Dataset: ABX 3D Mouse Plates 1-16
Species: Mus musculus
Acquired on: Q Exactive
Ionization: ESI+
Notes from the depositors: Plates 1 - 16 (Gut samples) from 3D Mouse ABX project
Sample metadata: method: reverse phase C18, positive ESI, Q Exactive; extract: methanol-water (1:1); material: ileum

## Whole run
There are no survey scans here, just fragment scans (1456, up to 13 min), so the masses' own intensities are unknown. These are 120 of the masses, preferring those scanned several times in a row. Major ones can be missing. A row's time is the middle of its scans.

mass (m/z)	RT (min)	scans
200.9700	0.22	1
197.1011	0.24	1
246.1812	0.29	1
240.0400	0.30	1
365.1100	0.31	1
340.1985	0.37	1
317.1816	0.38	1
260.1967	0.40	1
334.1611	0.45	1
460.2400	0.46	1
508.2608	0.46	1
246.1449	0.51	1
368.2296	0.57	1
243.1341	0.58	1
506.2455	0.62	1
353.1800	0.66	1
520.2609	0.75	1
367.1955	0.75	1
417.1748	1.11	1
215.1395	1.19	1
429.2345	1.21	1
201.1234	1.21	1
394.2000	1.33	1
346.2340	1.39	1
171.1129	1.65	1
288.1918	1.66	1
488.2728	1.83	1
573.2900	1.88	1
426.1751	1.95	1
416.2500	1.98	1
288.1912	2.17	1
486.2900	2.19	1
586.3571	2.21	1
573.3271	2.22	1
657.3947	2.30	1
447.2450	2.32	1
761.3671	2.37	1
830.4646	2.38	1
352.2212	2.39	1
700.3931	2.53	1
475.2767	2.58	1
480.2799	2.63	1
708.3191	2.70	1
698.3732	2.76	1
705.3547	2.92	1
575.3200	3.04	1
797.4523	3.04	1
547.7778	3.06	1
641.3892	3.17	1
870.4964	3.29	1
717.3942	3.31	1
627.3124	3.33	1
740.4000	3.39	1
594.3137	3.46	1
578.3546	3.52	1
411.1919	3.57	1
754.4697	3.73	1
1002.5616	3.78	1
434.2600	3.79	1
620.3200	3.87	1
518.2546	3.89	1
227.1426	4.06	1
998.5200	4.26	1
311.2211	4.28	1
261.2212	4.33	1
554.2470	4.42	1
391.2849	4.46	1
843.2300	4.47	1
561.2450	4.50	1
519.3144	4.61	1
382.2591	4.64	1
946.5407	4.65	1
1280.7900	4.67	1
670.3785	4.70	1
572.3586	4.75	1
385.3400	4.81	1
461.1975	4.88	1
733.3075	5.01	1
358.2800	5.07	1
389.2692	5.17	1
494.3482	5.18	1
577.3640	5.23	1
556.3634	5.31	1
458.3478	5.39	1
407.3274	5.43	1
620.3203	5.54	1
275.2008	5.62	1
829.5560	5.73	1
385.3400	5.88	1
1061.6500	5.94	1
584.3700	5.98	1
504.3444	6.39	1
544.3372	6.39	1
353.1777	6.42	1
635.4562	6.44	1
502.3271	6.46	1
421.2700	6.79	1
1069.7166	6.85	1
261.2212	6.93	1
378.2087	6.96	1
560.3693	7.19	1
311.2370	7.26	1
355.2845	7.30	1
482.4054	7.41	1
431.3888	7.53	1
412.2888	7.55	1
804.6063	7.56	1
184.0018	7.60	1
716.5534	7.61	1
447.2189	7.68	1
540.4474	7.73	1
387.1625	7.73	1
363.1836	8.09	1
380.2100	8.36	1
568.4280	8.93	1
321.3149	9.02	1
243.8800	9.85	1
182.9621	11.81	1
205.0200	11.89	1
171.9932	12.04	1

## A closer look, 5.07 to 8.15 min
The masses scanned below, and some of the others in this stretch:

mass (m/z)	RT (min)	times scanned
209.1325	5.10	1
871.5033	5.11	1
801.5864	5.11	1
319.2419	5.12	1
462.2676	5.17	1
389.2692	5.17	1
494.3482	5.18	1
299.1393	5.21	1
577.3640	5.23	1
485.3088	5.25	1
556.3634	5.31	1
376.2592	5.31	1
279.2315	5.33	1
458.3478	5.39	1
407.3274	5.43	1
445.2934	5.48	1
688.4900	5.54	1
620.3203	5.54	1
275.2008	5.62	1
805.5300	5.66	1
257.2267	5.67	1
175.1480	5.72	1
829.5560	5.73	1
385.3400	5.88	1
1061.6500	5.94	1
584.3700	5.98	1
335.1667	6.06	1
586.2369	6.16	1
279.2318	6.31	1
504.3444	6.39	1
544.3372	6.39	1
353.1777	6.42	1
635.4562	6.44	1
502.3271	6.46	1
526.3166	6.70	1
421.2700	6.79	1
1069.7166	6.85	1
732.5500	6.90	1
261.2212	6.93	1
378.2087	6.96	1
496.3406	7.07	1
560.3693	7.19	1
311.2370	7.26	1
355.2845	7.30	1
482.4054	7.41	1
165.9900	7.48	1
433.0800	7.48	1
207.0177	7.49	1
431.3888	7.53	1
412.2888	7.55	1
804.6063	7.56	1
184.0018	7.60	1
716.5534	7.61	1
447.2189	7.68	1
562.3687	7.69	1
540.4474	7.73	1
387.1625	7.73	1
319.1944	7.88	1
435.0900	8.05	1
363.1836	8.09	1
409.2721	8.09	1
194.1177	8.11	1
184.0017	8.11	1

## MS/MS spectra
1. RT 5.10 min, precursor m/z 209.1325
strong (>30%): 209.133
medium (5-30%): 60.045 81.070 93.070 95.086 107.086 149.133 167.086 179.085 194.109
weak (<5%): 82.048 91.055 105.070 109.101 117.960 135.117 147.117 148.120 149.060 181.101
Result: Ion formula probably C16H17+. Estimated probability 0.85.
Peaks:
- 209.133 C16H17+ precursor
- 194.109 C15H14+•
- 181.101 C14H13+ loss of C2H4
- 179.085 C14H11+ loss of C2H6
- 167.086 C13H11+ loss of C3H6
- 109.101 C8H13+
- 107.086 C8H11+
- 105.070 C8H9+
- 95.086 C7H11+
- 93.070 C7H9+
- 91.055 C7H7+
- 81.070 C6H9+

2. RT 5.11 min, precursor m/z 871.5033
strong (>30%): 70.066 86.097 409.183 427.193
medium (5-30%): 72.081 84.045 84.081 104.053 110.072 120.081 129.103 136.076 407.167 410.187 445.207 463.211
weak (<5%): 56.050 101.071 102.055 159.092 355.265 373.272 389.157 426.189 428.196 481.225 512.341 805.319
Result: Small ions: 136.076 C8H10NO+, 120.081 C8H10N+, 110.072 C5H8N3+, 86.097 C5H12N+, 84.081 C5H10N+, 84.045 C4H6NO+, 72.081 C4H10N+, 70.066 C4H8N+. Commonly read as 136.076 (tyrosine immonium), 120.081 (phenylalanine immonium), 86.097 (leucine or isoleucine immonium), though other structures fit.

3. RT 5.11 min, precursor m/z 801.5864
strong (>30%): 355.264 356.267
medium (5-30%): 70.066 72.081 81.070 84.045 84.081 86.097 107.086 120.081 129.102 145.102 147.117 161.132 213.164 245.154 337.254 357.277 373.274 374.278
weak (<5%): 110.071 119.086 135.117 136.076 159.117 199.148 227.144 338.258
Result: Small ions: 161.132 C12H17+, 147.117 C11H15+, 145.102 C11H13+, 120.081 C8H10N+, 107.086 C8H11+, 86.097 C5H12N+, 84.081 C5H10N+, 84.045 C4H6NO+, 81.070 C6H9+, 72.081 C4H10N+, 70.066 C4H8N+. Commonly read as 86.097 (leucine or isoleucine immonium), though other structures fit.

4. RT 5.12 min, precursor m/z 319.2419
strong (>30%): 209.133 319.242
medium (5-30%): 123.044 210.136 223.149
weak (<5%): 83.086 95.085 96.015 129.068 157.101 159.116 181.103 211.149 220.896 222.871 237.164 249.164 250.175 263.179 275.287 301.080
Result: Ion formula probably C24H31+. Estimated probability 0.69.
Peaks:
- 319.242 C24H31+ precursor
- 263.179 C20H23+ loss of C4H8
- 223.149 C17H19+ loss of C7H12
- 209.133 C16H17+

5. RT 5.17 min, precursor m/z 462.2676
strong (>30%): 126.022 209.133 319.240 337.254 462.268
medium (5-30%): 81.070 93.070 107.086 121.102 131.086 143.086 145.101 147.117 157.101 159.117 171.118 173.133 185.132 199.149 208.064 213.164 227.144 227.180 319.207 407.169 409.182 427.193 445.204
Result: Ion formula probably C26H40NO4S+. Estimated probability 0.64.
Peaks:
- 462.268 C26H40NO4S+ precursor
- 337.254 C24H33O+
- 319.207 C23H27O+
- 227.180 C17H23+
- 227.144 C16H19O+
- 213.164 C16H21+
- 209.133 C16H17+
- 208.064 C7H14NO4S+
- 199.149 C15H19+
- 185.132 C14H17+
- 173.133 C13H17+
- 171.118 C13H15+
- 159.117 C12H15+
- 157.101 C12H13+
- 147.117 C11H15+
- 145.101 C11H13+
- 143.086 C11H11+
- 131.086 C10H11+
- 126.022 C2H8NO3S+
- 121.102 C9H13+
- 107.086 C8H11+
- 93.070 C7H9+
- 81.070 C6H9+

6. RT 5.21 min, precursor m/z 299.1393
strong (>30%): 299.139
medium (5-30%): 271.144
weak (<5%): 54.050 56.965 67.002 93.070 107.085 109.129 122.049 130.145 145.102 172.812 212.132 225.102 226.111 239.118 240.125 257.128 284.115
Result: Ion formula probably C17H19N2O3+. Estimated probability 0.76.
Peaks:
- 299.139 C17H19N2O3+ precursor
- 284.115 C16H16N2O3+•
- 271.144 C16H19N2O2+ loss of CO
- 257.128 C15H17N2O2+ loss of C2H2O
- 240.125 C15H16N2O+•
- 239.118 C15H15N2O+ loss of C2H4O2
- 226.111 C14H14N2O+•
- 225.102 C14H13N2O+ loss of C3H6O2
- 212.132 C14H16N2+•
- 145.102 C11H13+
- 107.085 C8H11+
- 93.070 C7H9+

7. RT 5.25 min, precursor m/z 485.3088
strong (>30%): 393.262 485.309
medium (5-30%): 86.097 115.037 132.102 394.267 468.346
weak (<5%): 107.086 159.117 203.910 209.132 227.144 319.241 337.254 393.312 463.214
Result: The ion is C24H46NaO8+. Estimated probability 0.91.
Peaks:
- 485.309 C24H46NaO8+ precursor
- 393.262 C21H38NaO5+ loss of C3H8O3
- 209.132 C16H17+
- 115.037 C3H8NaO3+

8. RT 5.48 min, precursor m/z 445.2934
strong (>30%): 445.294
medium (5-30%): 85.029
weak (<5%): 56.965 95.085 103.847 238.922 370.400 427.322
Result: The ion is C25H42NaO5+. Another ion of the same compound would help confirm this. Estimated probability 0.92.
Peaks:
- 445.294 C25H42NaO5+ precursor
- 95.085 C7H11+
- 85.029 C4H5O2+

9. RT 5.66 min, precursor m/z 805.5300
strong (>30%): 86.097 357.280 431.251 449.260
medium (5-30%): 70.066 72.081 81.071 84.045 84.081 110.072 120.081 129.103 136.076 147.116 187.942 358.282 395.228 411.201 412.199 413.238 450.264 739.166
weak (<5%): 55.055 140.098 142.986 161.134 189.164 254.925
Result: Small ions: 136.076 C8H10NO+, 120.081 C8H10N+, 86.097 C5H12N+, 84.081 C5H10N+, 84.045 C4H6NO+, 81.071 C6H9+, 72.081 C4H10N+, 70.066 C4H8N+. Commonly read as 120.081 (phenylalanine immonium), 86.097 (leucine or isoleucine immonium), 84.081 (lysine or pipecolate immonium), though other structures fit.

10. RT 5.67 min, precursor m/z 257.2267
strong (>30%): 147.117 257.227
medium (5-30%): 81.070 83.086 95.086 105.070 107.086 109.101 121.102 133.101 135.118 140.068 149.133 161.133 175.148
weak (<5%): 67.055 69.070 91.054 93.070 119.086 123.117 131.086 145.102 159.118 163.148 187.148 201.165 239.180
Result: The ion is C19H29+. Estimated probability 1.00.
Possible structures (probability):
- Androstane-3,17-diol, CC12CCC3C(CCC4CC(O)CCC43C)C1CCC2O as [M+H-2H2O]+ (17%)
- CC12CCCC1C1CC=C3CC(O)CCC3(C)C1CC2 as [M+H-H2O]+ (9%)
- CC12CCCC=C1CCC1C2CCC2(C)C(O)CCC12 as [M+H-H2O]+ (9%)
- something else (65%)
Peaks:
- 257.227 C19H29+ precursor
- 201.165 C15H21+ loss of C4H8
- 187.148 C14H19+ loss of C5H10
- 175.148 C13H19+ loss of C6H10
- 163.148 C12H19+ loss of C7H10
- 161.133 C12H17+ loss of C7H12
- 159.118 C12H15+ loss of C7H14
- 149.133 C11H17+
- 147.117 C11H15+
- 145.102 C11H13+
- 135.118 C10H15+
- 133.101 C10H13+
- 131.086 C10H11+
- 123.117 C9H15+
- 121.102 C9H13+
- 119.086 C9H11+
- 109.101 C8H13+
- 107.086 C8H11+
- 105.070 C8H9+
- 95.086 C7H11+
- 93.070 C7H9+
- 91.054 C7H7+
- 83.086 C6H11+
- 81.070 C6H9+
- 69.070 C5H9+
- 67.055 C5H7+

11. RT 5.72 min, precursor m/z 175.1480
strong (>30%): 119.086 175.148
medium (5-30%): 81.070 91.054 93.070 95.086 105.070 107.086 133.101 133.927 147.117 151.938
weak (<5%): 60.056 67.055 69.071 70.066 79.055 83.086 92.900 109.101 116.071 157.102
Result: Losses from the precursor: C2H4 to 147.117, C3H6 to 133.101, C4H8 to 119.086, C5H8 to 107.086. Small ions: 147.117 C11H15+, 133.101 C10H13+, 119.086 C9H11+, 107.086 C8H11+, 105.070 C8H9+, 95.086 C7H11+, 93.070 C7H9+, 91.054 C7H7+, 81.070 C6H9+, 79.055 C6H7+, 67.055 C5H7+. Commonly read as 91.054 (benzyl or tropylium), though other structures fit.

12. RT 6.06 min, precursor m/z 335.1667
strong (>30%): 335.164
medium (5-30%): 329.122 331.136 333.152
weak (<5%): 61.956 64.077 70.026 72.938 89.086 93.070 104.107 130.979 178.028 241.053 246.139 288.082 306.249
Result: Small ions: 104.107 C5H14NO+, 93.070 C7H9+.

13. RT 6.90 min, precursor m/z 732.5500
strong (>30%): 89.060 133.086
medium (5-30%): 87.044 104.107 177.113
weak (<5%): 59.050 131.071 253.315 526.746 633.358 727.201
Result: The ion is C36H78NO13+. Estimated probability 0.97. Likely class: Organooxygen compounds.
Peaks:
- 177.113 C8H17O4+
- 133.086 C6H13O3+
- 89.060 C4H9O2+
- 87.044 C4H7O2+
- 59.050 C3H7O+

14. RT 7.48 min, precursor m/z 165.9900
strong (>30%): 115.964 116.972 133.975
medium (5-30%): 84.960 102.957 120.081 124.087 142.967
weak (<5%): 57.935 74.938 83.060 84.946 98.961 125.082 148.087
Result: Likely inorganic or metal-containing ion. Estimated probability 0.80.

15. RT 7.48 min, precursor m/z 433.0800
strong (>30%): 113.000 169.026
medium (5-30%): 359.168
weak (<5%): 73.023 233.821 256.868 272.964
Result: Candidate ion formulas, none certain: C11H22NaO16+, score 0.10.

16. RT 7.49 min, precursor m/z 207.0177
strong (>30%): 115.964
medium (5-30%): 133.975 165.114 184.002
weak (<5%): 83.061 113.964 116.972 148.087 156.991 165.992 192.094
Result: Likely inorganic or metal-containing ion. A better scan would help confirm this. Estimated probability 0.78.

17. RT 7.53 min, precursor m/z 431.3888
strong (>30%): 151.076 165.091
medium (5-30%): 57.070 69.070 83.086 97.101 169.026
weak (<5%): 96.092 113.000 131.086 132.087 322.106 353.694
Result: The ion is C29H51O2+. Estimated probability 1.00.
Possible structures for C29H50O2 [M+H]+ (probability):
- alpha-Tocopherol, Cc1c(C)c2c(c(C)c1O)CCC(C)(CCCC(C)CCCC(C)CCCC(C)C)O2 (8%)
- CCc1c(O)cc(C)c2c1CCC(C)(CCCC(C)CCCC(C)CCCC(C)C)O2 (4%)
- CC1=C(C)C(=O)C(CCC(C)(C)CCCC(C)CCCC(C)CCCC(C)C)=CC1=O (in silico) (3%)
- something else (85%)
Peaks:
- 165.091 C10H13O2+
- 151.076 C9H11O2+
- 97.101 C7H13+
- 83.086 C6H11+
- 69.070 C5H9+
- 57.070 C4H9+

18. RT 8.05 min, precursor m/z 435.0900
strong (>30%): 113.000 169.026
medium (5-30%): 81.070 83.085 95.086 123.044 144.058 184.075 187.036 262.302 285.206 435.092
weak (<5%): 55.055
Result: Small ions: 123.044 C7H7O2+, 95.086 C7H11+, 83.085 C6H11+, 81.070 C6H9+.

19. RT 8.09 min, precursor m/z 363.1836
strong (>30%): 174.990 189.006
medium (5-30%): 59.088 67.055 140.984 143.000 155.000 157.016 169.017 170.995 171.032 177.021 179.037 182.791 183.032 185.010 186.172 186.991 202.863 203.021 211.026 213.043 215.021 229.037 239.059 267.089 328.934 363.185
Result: Likely metal adduct ion. Estimated probability 0.92.

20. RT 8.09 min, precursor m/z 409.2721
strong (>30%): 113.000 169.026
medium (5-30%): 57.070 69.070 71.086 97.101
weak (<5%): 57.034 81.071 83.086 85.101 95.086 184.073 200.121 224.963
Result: C20H42O6P+; most likely C20H41O6P as [M+H]+. No structure assigned. Estimated probability 0.90.
Possible structures for C20H41O6P [M+H]+ (probability):
- CCCCCCCCCCCCCCCC1OCC(COP(=O)(O)OC)O1 (in silico) (19%)
- something else (81%)
Peaks:
- 169.026 C4H10O5P+
- 113.000 CH6O4P+
- 97.101 C7H13+
- 95.086 C7H11+
- 83.086 C6H11+
- 71.086 C5H11+
- 69.070 C5H9+
- 57.070 C4H9+

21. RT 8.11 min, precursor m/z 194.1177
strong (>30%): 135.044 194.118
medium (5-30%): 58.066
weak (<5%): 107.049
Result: [M]+ of C11H16NO2; best candidate, uncertain: (4-carboxyphenyl)methyl-trimethylazanium, C[N+](C)(C)Cc1ccc(C(=O)O)cc1. Estimated probability 0.58.
Possible structures for C11H16NO2 [M]+ (probability):
- (4-carboxyphenyl)methyl-trimethylazanium, C[N+](C)(C)Cc1ccc(C(=O)O)cc1 (58%)
- (3-carboxyphenyl)methyl-trimethylazanium, C[N+](C)(C)Cc1cccc(C(=O)O)c1 (6%)
- something else (36%)
Peaks:
- 194.118 C11H16NO2+ precursor
- 135.044 C8H7O2+ loss of C3H9N
- 58.066 C3H8N+

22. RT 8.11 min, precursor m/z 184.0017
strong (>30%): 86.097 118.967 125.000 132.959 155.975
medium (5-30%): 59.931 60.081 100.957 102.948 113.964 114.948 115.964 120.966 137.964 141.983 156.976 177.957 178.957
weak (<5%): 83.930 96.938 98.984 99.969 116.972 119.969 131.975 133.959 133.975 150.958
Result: Likely inorganic or metal-containing ion. Estimated probability 0.80.

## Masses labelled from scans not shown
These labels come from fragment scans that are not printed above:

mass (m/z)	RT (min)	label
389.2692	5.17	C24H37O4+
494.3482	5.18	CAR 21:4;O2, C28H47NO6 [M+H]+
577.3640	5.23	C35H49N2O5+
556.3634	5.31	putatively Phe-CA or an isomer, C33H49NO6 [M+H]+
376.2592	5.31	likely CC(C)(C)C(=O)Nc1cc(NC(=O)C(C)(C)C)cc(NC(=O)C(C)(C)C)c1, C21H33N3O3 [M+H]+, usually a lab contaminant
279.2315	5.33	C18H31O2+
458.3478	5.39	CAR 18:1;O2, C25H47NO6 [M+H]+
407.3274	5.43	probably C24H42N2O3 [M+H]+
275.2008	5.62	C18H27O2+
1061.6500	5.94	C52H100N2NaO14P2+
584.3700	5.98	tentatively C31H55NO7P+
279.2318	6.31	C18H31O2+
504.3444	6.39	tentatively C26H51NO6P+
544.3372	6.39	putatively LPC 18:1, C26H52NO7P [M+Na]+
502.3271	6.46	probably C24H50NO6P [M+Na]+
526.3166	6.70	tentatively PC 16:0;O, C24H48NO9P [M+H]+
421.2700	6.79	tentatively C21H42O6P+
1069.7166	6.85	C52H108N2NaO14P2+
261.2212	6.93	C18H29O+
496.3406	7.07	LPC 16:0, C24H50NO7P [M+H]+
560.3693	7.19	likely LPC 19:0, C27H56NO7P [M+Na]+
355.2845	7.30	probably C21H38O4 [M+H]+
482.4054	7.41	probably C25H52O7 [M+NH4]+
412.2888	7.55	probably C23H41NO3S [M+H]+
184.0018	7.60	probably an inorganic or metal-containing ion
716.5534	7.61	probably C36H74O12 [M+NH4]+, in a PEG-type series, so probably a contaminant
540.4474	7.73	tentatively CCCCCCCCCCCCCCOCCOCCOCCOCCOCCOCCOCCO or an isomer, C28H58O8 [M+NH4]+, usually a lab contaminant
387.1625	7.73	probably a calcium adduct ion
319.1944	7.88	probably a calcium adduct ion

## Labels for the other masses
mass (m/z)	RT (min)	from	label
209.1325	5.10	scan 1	tentatively C16H17+
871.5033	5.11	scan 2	unassigned
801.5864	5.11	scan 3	unassigned
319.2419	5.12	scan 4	tentatively C24H31+
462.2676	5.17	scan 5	tentatively C26H40NO4S+
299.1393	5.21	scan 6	tentatively C17H19N2O3+
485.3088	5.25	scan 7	C24H46NaO8+
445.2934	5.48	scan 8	probably C25H42NaO5+
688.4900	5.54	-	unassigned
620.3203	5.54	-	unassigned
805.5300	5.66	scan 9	unassigned
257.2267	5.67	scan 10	C19H29+
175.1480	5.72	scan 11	unassigned
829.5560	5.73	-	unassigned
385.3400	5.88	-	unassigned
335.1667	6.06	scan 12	unassigned
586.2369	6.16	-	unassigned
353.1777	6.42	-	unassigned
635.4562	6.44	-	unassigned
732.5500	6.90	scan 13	C36H78NO13+
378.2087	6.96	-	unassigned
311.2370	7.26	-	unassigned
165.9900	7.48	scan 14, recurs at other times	probably an inorganic or metal-containing ion (perhaps background, or a peak's tail)
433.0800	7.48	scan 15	unassigned
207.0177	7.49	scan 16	probably an inorganic or metal-containing ion
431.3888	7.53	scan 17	C29H51O2+
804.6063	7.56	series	likely an ethoxylated polymer, one of a series 44.026 Da apart in neutral mass
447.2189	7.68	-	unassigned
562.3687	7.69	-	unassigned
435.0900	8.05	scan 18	unassigned
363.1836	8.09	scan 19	probably a metal adduct ion
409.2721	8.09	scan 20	probably C20H41O6P [M+H]+
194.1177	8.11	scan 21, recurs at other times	tentatively (4-carboxyphenyl)methyl-trimethylazanium, C11H16NO2 [M]+, usually a lab contaminant (perhaps background, or a peak's tail)
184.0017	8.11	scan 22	probably an inorganic or metal-containing ion